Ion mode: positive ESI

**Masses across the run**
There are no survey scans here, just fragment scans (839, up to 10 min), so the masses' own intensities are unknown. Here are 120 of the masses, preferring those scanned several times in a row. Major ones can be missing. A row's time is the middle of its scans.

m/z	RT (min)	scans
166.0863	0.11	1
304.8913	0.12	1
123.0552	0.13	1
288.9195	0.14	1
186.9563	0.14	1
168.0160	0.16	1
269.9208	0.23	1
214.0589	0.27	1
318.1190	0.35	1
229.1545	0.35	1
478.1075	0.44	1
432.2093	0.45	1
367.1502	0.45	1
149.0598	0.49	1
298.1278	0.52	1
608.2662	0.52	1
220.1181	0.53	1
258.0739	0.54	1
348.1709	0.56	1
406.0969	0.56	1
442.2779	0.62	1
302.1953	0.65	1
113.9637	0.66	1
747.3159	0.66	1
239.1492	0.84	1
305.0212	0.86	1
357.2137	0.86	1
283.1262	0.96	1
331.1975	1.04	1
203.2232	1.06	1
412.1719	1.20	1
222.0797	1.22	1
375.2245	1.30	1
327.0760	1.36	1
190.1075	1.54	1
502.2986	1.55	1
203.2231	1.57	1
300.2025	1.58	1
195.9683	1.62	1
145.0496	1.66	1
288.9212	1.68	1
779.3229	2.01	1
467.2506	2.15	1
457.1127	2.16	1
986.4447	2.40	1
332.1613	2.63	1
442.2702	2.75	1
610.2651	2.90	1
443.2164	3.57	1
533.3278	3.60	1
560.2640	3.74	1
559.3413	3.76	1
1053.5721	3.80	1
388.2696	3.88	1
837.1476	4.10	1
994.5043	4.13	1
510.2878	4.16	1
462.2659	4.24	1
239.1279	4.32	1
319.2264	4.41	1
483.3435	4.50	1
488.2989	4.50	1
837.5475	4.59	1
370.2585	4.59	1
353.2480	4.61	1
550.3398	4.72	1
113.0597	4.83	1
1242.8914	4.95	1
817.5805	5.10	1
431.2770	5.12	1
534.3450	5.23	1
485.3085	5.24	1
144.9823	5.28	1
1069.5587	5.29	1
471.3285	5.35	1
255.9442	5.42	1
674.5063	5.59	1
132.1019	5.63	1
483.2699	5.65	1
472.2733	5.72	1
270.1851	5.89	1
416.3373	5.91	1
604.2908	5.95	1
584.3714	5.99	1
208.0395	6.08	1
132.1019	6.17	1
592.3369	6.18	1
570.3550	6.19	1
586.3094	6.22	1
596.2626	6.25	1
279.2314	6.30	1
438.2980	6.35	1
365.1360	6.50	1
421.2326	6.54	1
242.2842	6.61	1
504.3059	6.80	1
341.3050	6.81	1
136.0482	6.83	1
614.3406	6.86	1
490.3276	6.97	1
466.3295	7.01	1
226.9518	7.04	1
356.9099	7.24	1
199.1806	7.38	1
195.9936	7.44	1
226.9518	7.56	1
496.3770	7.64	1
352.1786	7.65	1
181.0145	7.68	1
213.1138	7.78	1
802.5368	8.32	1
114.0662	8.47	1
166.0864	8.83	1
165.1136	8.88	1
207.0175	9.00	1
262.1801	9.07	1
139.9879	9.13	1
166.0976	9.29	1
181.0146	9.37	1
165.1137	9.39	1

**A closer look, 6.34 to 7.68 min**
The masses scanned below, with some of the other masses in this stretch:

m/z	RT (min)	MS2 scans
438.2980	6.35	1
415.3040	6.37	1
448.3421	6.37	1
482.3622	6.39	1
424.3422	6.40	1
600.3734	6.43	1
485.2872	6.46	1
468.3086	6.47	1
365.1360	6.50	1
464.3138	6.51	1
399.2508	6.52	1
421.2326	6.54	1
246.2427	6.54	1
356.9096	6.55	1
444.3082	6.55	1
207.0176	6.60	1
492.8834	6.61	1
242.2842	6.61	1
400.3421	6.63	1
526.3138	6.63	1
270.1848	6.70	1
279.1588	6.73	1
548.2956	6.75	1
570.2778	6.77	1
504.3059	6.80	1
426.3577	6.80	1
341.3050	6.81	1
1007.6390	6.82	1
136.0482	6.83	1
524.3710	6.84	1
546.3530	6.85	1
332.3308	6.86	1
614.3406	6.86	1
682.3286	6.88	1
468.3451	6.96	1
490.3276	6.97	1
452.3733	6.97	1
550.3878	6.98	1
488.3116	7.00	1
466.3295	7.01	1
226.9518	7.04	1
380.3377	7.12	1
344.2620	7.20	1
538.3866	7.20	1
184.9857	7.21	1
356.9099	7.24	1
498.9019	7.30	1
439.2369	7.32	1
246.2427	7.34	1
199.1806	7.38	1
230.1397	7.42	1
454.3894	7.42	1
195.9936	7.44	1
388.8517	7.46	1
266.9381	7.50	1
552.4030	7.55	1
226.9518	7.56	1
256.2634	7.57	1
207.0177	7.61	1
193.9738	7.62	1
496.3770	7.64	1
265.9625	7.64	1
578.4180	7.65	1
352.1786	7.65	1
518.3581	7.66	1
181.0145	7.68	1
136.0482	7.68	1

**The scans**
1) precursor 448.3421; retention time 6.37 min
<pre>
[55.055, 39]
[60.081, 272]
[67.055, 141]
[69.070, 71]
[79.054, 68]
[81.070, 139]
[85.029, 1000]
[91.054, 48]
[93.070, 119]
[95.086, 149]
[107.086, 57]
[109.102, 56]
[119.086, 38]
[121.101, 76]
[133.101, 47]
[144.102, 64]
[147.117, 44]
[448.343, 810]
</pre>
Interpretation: CAR 20:4, C27H45NO4, [M+H]+ (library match). The chain is known only by its carbons and double bonds.
Annotated peaks:
  55.055 C4H7+
  60.081 C3H10N+
  67.055 C5H7+
  69.070 C5H9+
  79.054 C6H7+
  81.070 C6H9+
  85.029 C4H5O2+
  91.054 C7H7+
  93.070 C7H9+
  95.086 C7H11+
  107.086 C8H11+
  109.102 C8H13+
  119.086 C9H11+
  121.101 C9H13+
  133.101 C10H13+
  144.102 C7H14NO2+
  147.117 C11H15+
  448.343 C27H46NO4+ precursor

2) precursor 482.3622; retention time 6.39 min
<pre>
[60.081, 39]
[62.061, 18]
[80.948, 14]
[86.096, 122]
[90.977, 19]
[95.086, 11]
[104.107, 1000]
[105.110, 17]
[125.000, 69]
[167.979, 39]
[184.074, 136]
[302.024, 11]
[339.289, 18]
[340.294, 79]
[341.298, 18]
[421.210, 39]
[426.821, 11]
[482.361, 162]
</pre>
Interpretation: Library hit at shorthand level: LPC O-16:0 | C24H52NO6P | [M+H]+. Branching and the place of the chain on the backbone are not determined.
Annotated peaks:
  60.081 C3H10N+
  86.096 C5H12N+
  104.107 C5H14NO+
  125.000 C2H6O4P+
  184.074 C5H15NO4P+
  482.361 C24H53NO6P+ precursor

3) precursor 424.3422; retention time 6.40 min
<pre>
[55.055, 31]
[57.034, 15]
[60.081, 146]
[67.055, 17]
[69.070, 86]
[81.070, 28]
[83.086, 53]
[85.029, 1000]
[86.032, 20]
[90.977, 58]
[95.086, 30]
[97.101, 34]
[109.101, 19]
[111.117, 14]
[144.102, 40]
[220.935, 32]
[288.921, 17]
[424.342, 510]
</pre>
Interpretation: The ion is C25H46NO4+. Confidence 1.00. Likely class: Fatty Acyls.
Annotated peaks:
  60.081 C3H10N+
  69.070 C5H9+
  83.086 C6H11+
  85.029 C4H5O2+
  144.102 C7H14NO2+
  424.342 C25H46NO4+ precursor

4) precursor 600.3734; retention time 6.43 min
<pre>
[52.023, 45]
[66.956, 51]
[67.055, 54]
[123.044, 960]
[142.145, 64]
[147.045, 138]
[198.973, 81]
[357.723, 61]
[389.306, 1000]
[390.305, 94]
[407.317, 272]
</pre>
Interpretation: Likely formula C31H50O10 ([M+NH4]+, ion C31H54NO10+). Confidence 0.95.
Annotated peaks:
  67.055 C5H7+
  123.044 C7H7O2+
  147.045 C9H7O2+
  389.306 C25H41O3+
  407.317 C25H43O4+

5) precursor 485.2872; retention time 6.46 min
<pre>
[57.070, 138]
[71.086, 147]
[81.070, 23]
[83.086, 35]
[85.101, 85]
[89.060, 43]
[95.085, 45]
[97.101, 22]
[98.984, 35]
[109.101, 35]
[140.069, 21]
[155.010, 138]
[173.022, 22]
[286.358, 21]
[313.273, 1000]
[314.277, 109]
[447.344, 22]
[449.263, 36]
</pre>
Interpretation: [M+H]+ of C22H45O9P. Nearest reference: LPG 16:0; the fit is partial. Branching and the place of the chain on the backbone are not determined.
Annotated peaks:
  109.101 C8H13+
  155.010 C3H8O5P+
  173.022 C3H10O6P+
  313.273 C19H37O3+

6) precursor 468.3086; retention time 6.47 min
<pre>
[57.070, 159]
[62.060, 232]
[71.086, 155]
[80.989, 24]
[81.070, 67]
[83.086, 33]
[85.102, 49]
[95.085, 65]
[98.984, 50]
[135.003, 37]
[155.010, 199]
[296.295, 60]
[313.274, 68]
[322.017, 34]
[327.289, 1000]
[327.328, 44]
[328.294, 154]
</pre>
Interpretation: Lipid: LPE 17:0 (C22H46NO7P, [M+H]+).
Annotated peaks:
  57.070 C4H9+
  62.060 C2H8NO+
  71.086 C5H11+
  81.070 C6H9+
  85.102 C6H13+
  95.085 C7H11+
  98.984 H4O4P+
  155.010 C3H8O5P+
  296.295 C19H38NO+
  313.274 C19H37O3+
  327.289 C20H39O3+

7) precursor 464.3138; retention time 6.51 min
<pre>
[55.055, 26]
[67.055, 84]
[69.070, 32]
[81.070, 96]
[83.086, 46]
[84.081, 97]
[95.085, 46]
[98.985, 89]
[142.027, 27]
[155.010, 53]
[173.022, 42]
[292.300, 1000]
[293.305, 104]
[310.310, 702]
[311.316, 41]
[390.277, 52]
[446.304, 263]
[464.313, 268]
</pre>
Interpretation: Likely formula C23H46NO6P ([M+H]+, ion C23H47NO6P+). Confidence 0.98.
Possible structures for C23H46NO6P [M+H]+ (probability):
  0.13 CCCCCC=CCC=CCCCCCCCCNCCOP(=O)(O)OCC(O)CO (in silico)
  0.87 none of these
Annotated peaks:
  67.055 C5H7+
  81.070 C6H9+
  83.086 C6H11+
  84.081 C5H10N+
  95.085 C7H11+
  98.985 H4O4P+
  155.010 C3H8O5P+
  173.022 C3H10O6P+
  292.300 C20H38N+
  310.310 C20H40NO+
  390.277 C20H41NO4P+ (loss of C3H6O2)
  446.304 C23H45NO5P+ (loss of H2O)
  464.313 C23H47NO6P+ precursor

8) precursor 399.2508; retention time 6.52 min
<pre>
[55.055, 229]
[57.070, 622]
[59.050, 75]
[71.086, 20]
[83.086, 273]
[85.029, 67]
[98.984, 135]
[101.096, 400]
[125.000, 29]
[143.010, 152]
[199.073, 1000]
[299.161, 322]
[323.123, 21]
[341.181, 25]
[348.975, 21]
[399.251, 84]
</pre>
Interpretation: [M+H]+ of C18H39O7P, probably Tri(butoxyethyl)phosphate, CCCCOCCOP(=O)(OCCOCCCC)OCCOCCCC. Confidence 0.86. Likely class: Organic phosphoric acids and derivatives.
Possible structures for C18H39O7P [M+H]+ (probability):
  0.86 Tri(butoxyethyl)phosphate, CCCCOCCOP(=O)(OCCOCCCC)OCCOCCCC
  0.14 none of these
Annotated peaks:
  55.055 C4H7+
  57.070 C4H9+
  59.050 C3H7O+
  83.086 C6H11+
  85.029 C4H5O2+
  98.984 H4O4P+
  101.096 C6H13O+
  143.010 C2H8O5P+
  199.073 C6H16O5P+
  299.161 C12H28O6P+
  399.251 C18H40O7P+ precursor

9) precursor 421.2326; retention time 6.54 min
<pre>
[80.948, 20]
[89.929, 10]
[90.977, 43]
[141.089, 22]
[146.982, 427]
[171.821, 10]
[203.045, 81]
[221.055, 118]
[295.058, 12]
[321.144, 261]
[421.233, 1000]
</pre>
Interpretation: Elutes with scan 8, and the two masses fit one molecule, C18H39O7P, as [M+H]+ there and [M+Na]+ here. So this ion is probably C18H39NaO7P+.
Possible structures for C18H39O7P [M+Na]+ (probability):
  0.17 Tri(butoxyethyl)phosphate, CCCCOCCOP(=O)(OCCOCCCC)OCCOCCCC
  0.83 none of these
Annotated peaks:
  141.089 C6H14NaO2+
  146.982 C2H5NaO4P+
  203.045 C6H13NaO4P+
  221.055 C6H15NaO5P+
  321.144 C12H27NaO6P+
  421.233 C18H39NaO7P+ precursor

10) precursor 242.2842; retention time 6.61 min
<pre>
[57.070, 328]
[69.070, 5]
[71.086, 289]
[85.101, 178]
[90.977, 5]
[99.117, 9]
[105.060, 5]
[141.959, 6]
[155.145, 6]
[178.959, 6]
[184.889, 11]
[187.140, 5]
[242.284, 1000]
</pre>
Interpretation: The ion is C16H36N+. Confidence 1.00.
Annotated peaks:
  57.070 C4H9+
  71.086 C5H11+
  85.101 C6H13+
  242.284 C16H36N+ precursor

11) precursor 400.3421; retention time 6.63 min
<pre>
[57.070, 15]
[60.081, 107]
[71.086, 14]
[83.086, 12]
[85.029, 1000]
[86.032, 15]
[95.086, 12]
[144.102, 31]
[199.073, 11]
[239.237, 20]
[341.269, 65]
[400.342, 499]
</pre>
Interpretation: The ion is C23H46NO4+. Confidence 1.00.
Annotated peaks:
  60.081 C3H10N+
  85.029 C4H5O2+
  341.269 C20H37O4+ (loss of C3H9N)
  400.342 C23H46NO4+ precursor

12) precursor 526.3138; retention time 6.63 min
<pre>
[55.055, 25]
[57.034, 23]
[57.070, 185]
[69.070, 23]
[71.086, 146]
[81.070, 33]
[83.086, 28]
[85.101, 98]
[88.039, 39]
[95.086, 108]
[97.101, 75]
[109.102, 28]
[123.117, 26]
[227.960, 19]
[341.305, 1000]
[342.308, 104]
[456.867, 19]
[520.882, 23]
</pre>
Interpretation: The ion is C24H49NO9P+. Confidence 1.00. Likely class: Glycerophospholipids.
Annotated peaks:
  57.070 C4H9+
  71.086 C5H11+
  85.101 C6H13+
  95.086 C7H11+
  97.101 C7H13+
  341.305 C21H41O3+

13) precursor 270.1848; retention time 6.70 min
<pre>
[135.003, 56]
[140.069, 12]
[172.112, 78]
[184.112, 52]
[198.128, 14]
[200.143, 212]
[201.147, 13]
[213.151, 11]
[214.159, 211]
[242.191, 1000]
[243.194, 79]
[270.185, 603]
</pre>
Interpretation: Likely formula C18H23NO ([M+H]+, ion C18H24NO+). Confidence 0.81.
Annotated peaks:
  172.112 C12H14N+ (loss of C6H10O)
  184.112 C13H14N+ (loss of C5H10O)
  200.143 C14H18N+ (loss of C4H6O)
  214.159 C15H20N+ (loss of C3H4O)
  242.191 C17H24N+ (loss of CO)
  270.185 C18H24NO+ precursor

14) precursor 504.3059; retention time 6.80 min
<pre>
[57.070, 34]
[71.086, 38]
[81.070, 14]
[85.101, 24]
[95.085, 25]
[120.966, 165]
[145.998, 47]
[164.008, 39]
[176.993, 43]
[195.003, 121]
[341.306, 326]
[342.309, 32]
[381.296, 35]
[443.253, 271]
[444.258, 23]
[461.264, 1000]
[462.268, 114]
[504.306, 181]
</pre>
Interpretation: C23H48NO7P, seen as [M+Na]+: LPE 18:0.
Annotated peaks:
  145.998 C2H6NNaO3P+
  164.008 C2H8NNaO4P+
  176.993 C3H7NaO5P+
  195.003 C3H9NaO6P+
  341.306 C21H41O3+
  443.253 C21H41NaO6P+ (loss of C2H7NO)
  461.264 C21H43NaO7P+ (loss of C2H5N)
  504.306 C23H48NNaO7P+ precursor

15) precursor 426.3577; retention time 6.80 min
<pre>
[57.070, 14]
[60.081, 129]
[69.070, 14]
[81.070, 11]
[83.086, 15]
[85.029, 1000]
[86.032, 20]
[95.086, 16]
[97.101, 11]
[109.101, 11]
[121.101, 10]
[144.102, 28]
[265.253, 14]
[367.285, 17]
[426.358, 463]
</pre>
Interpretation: The ion is C25H48NO4+. Confidence 1.00.
Annotated peaks:
  60.081 C3H10N+
  85.029 C4H5O2+
  426.358 C25H48NO4+ precursor

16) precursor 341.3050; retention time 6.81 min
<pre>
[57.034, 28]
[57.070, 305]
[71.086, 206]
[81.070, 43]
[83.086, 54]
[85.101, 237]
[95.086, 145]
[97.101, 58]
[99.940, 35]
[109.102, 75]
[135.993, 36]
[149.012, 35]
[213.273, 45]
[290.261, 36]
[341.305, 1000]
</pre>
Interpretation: The ion is C21H41O3+. Confidence 1.00.
Annotated peaks:
  57.034 C3H5O+
  57.070 C4H9+
  71.086 C5H11+
  81.070 C6H9+
  83.086 C6H11+
  85.101 C6H13+
  95.086 C7H11+
  97.101 C7H13+
  109.102 C8H13+
  290.261 C20H34O+•
  341.305 C21H41O3+ precursor

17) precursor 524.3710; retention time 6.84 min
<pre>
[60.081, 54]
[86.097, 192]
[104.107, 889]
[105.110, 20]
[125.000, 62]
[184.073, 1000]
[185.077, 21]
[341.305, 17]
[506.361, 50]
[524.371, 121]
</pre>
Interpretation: Fragments are those of a lysophosphatidylcholine. Mass fits LPC 18:0, C26H54NO7P, as [M+H]+.
Annotated peaks:
  60.081 C3H10N+
  86.097 C5H12N+
  104.107 C5H14NO+
  125.000 C2H6O4P+
  184.073 C5H15NO4P+
  506.361 C26H53NO6P+ (loss of H2O)
  524.371 C26H55NO7P+ precursor

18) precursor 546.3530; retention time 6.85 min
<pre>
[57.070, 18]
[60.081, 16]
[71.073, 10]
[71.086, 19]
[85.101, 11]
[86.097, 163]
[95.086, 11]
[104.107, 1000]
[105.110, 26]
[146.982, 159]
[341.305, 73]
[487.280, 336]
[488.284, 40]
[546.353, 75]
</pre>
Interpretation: Elutes with scan 17, and the two masses fit one molecule, C26H54NO7P, as [M+H]+ there and [M+Na]+ here. So this ion is probably C26H54NNaO7P+.
Annotated peaks:
  86.097 C5H12N+
  104.107 C5H14NO+
  146.982 C2H5NaO4P+
  341.305 C21H41O3+
  487.280 C23H45NaO7P+ (loss of C3H9N)
  546.353 C26H54NNaO7P+ precursor

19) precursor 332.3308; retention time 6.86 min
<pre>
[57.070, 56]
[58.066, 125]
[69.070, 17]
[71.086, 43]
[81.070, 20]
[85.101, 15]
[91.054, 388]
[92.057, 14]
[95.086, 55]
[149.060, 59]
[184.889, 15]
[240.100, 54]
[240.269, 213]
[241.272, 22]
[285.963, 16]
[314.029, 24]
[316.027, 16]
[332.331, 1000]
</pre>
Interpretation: Benzyl-dimethyl-tetradecylammonium, CCCCCCCCCCCCCC[N+](C)(C)Cc1ccccc1 or a close isomer (C23H42N, [M]+). Confidence 0.97.
Annotated peaks:
  57.070 C4H9+
  58.066 C3H8N+
  69.070 C5H9+
  71.086 C5H11+
  81.070 C6H9+
  91.054 C7H7+
  95.086 C7H11+
  240.269 C16H34N+ (loss of C7H8)
  332.331 C23H42N+ precursor

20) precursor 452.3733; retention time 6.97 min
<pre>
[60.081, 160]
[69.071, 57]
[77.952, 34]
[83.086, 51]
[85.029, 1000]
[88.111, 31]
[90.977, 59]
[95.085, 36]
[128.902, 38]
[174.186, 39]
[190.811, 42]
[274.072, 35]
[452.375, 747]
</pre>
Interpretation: The ion is C27H50NO4+. Confidence 1.00.
Annotated peaks:
  60.081 C3H10N+
  69.071 C5H9+
  83.086 C6H11+
  85.029 C4H5O2+
  452.375 C27H50NO4+ precursor

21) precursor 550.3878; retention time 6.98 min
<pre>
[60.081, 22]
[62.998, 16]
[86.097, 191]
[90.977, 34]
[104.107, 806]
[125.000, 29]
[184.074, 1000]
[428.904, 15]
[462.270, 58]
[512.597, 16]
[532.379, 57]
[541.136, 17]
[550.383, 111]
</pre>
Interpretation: Fragments are those of a lysophosphatidylcholine. Mass fits LPC 20:1, C28H56NO7P, as [M+H]+. The chain is known only by its carbons and double bonds.
Annotated peaks:
  86.097 C5H12N+
  104.107 C5H14NO+
  184.074 C5H15NO4P+
  550.383 C28H57NO7P+ precursor

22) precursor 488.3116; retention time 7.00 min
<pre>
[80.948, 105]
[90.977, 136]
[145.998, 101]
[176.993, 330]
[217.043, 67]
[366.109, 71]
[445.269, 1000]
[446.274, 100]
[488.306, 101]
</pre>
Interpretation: Tentatively the lipid LPE O-18:1 (C23H48NO6P, [M+Na]+). Confidence 0.65.
Annotated peaks:
  145.998 C2H6NNaO3P+
  176.993 C3H7NaO5P+
  445.269 C21H43NaO6P+ (loss of C2H5N)
  488.306 C23H48NNaO6P+ precursor

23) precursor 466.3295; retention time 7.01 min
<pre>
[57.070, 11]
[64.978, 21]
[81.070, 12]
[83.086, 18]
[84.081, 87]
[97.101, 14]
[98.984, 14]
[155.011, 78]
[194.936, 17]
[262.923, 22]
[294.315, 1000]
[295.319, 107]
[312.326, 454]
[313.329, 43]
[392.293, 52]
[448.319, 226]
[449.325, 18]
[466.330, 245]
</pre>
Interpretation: Comes out with scan 22, and the two masses fit one molecule, C23H48NO6P, as [M+Na]+ there and [M+H]+ here. The ion is then C23H49NO6P+.
Annotated peaks:
  84.081 C5H10N+
  155.011 C3H8O5P+
  294.315 C20H40N+
  312.326 C20H42NO+
  392.293 C20H43NO4P+ (loss of C3H6O2)
  448.319 C23H47NO5P+ (loss of H2O)
  466.330 C23H49NO6P+ precursor

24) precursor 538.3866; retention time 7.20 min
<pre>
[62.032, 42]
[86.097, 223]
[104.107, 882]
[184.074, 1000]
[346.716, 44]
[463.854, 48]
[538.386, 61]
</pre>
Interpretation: Lipid: LPC 19:0 (C27H56NO7P, [M+H]+).
Annotated peaks:
  86.097 C5H12N+
  104.107 C5H14NO+
  184.074 C5H15NO4P+
  538.386 C27H57NO7P+ precursor

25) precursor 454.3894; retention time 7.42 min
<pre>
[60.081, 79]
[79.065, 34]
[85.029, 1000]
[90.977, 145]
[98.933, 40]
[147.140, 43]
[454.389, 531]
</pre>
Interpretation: The ion is C27H52NO4+. Confidence 1.00.
Annotated peaks:
  60.081 C3H10N+
  85.029 C4H5O2+
  454.389 C27H52NO4+ precursor

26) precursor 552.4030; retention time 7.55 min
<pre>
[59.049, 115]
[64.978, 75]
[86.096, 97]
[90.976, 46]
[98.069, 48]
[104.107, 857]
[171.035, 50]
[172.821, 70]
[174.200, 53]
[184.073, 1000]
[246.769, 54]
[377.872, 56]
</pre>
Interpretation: Level 3: LPC 20:0 | C28H58NO7P | [M+H]+. The spectrum gives chain length, not branching or attachment site.
Annotated peaks:
  59.049 C3H7O+
  86.096 C5H12N+
  104.107 C5H14NO+
  184.073 C5H15NO4P+

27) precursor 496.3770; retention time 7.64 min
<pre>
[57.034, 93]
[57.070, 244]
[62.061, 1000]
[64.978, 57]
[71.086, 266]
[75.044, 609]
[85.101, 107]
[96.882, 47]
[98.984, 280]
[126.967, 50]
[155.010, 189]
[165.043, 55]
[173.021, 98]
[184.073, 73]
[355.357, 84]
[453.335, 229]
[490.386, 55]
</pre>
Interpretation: The ion is C25H55NO6P+. Confidence 1.00.
Annotated peaks:
  57.034 C3H5O+
  57.070 C4H9+
  62.061 C2H8NO+
  71.086 C5H11+
  75.044 C3H7O2+
  85.101 C6H13+
  98.984 H4O4P+
  155.010 C3H8O5P+
  173.021 C3H10O6P+
  184.073 C5H15NO4P+
  355.357 C23H47O2+
  453.335 C23H50O6P+ (loss of C2H5N)

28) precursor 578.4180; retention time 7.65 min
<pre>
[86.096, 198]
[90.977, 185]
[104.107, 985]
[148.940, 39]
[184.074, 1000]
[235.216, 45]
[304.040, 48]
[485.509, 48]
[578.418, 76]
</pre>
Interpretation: lysophosphatidylcholine; LPC 22:1; C30H60NO7P; [M+H]+. The chain is known only by its carbons and double bonds.
Annotated peaks:
  86.096 C5H12N+
  104.107 C5H14NO+
  184.074 C5H15NO4P+
  578.418 C30H61NO7P+ precursor

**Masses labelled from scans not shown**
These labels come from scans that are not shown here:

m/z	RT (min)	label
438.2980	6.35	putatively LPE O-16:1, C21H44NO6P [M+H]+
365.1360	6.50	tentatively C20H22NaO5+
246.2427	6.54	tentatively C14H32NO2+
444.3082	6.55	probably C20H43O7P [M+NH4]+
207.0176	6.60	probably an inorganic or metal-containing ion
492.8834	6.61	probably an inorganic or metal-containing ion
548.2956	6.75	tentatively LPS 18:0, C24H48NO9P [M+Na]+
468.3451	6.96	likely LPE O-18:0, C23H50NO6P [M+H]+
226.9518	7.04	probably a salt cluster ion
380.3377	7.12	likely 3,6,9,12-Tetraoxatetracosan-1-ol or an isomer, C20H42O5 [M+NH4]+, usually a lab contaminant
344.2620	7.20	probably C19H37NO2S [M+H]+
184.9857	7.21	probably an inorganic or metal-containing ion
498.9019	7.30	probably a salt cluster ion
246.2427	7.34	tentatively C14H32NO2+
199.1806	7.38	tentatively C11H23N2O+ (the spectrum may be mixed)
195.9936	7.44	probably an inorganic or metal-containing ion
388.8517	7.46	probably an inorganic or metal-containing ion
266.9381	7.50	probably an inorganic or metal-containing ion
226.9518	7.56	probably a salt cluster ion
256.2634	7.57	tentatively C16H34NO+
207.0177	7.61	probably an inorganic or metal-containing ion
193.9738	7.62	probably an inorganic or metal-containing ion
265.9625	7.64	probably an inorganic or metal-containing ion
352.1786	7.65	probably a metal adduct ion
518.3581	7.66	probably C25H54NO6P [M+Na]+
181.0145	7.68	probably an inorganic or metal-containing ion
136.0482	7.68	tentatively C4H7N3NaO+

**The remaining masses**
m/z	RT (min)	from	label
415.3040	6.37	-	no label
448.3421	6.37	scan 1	putatively CAR 20:4, C27H45NO4 [M+H]+
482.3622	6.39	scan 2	putatively LPC O-16:0, C24H52NO6P [M+H]+
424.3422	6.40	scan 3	C25H46NO4+
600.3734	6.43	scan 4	probably C31H50O10 [M+NH4]+
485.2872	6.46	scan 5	tentatively LPG 16:0 or an isomer, C22H45O9P [M+H]+
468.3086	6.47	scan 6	LPE 17:0, C22H46NO7P [M+H]+
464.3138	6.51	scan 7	probably C23H46NO6P [M+H]+
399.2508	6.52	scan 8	likely Tri(butoxyethyl)phosphate, C18H39O7P [M+H]+, usually a lab contaminant
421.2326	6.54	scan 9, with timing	probably [M+Na]+ of the molecule that gives 399.2508 (likely Tri(butoxyethyl)phosphate), usually a lab contaminant
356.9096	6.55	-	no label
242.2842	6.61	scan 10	C16H36N+
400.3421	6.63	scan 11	C23H46NO4+
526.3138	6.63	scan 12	C24H49NO9P+
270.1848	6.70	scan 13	probably C18H23NO [M+H]+
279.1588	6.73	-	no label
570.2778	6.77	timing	probably [M+2Na-H]+ of the molecule that gives 548.2956 (tentatively LPS 18:0)
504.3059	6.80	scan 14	putatively LPE 18:0, C23H48NO7P [M+Na]+
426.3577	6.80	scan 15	C25H48NO4+
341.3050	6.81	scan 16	C21H41O3+
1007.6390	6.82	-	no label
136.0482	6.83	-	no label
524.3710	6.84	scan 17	LPC 18:0, C26H54NO7P [M+H]+
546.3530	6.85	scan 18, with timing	probably [M+Na]+ of the molecule that gives 524.3710 (LPC 18:0)
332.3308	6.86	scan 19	Benzyl-dimethyl-tetradecylammonium or an isomer, C23H42N [M]+, usually a lab contaminant
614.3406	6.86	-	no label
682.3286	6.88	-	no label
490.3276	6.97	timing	probably [M+Na]+ of the molecule that gives 468.3451 (likely LPE O-18:0)
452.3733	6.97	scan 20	C27H50NO4+
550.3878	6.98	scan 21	LPC 20:1, C28H56NO7P [M+H]+
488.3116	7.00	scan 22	tentatively LPE O-18:1, C23H48NO6P [M+Na]+
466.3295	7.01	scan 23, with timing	probably [M+H]+ of the molecule that gives 488.3116 (tentatively LPE O-18:1)
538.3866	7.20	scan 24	LPC 19:0, C27H56NO7P [M+H]+
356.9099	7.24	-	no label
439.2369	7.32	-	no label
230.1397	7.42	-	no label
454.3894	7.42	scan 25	C27H52NO4+
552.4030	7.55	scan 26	LPC 20:0, C28H58NO7P [M+H]+
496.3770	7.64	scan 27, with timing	probably [M+H]+ of the molecule that gives 518.3581 (C25H54NO6P)
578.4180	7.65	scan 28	LPC 22:1, C30H60NO7P [M+H]+

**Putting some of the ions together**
- At 6.52 min, 2 masses probably come from one molecule, likely Tri(butoxyethyl)phosphate (C18H39O7P), usually a lab contaminant: 399.2508 [M+H]+ and 421.2326 [M+Na]+.
- At 6.75 min, 2 masses probably come from one molecule, tentatively LPS 18:0 (C24H48NO9P): 548.2956 [M+Na]+ and 570.2778 [M+2Na-H]+.
- At 6.84 min, 2 masses probably come from one molecule, LPC 18:0 (C26H54NO7P): 524.3710 [M+H]+ and 546.3530 [M+Na]+.
- At 6.96 min, 2 masses probably come from one molecule, likely LPE O-18:0 (C23H50NO6P): 468.3451 [M+H]+ and 490.3276 [M+Na]+.
- At 7.00 min, 2 masses probably come from one molecule, tentatively LPE O-18:1 (C23H48NO6P): 488.3116 [M+Na]+ and 466.3295 [M+H]+.
- At 7.66 min, 2 masses probably come from one molecule, C25H54NO6P: 518.3581 [M+Na]+ and 496.3770 [M+H]+.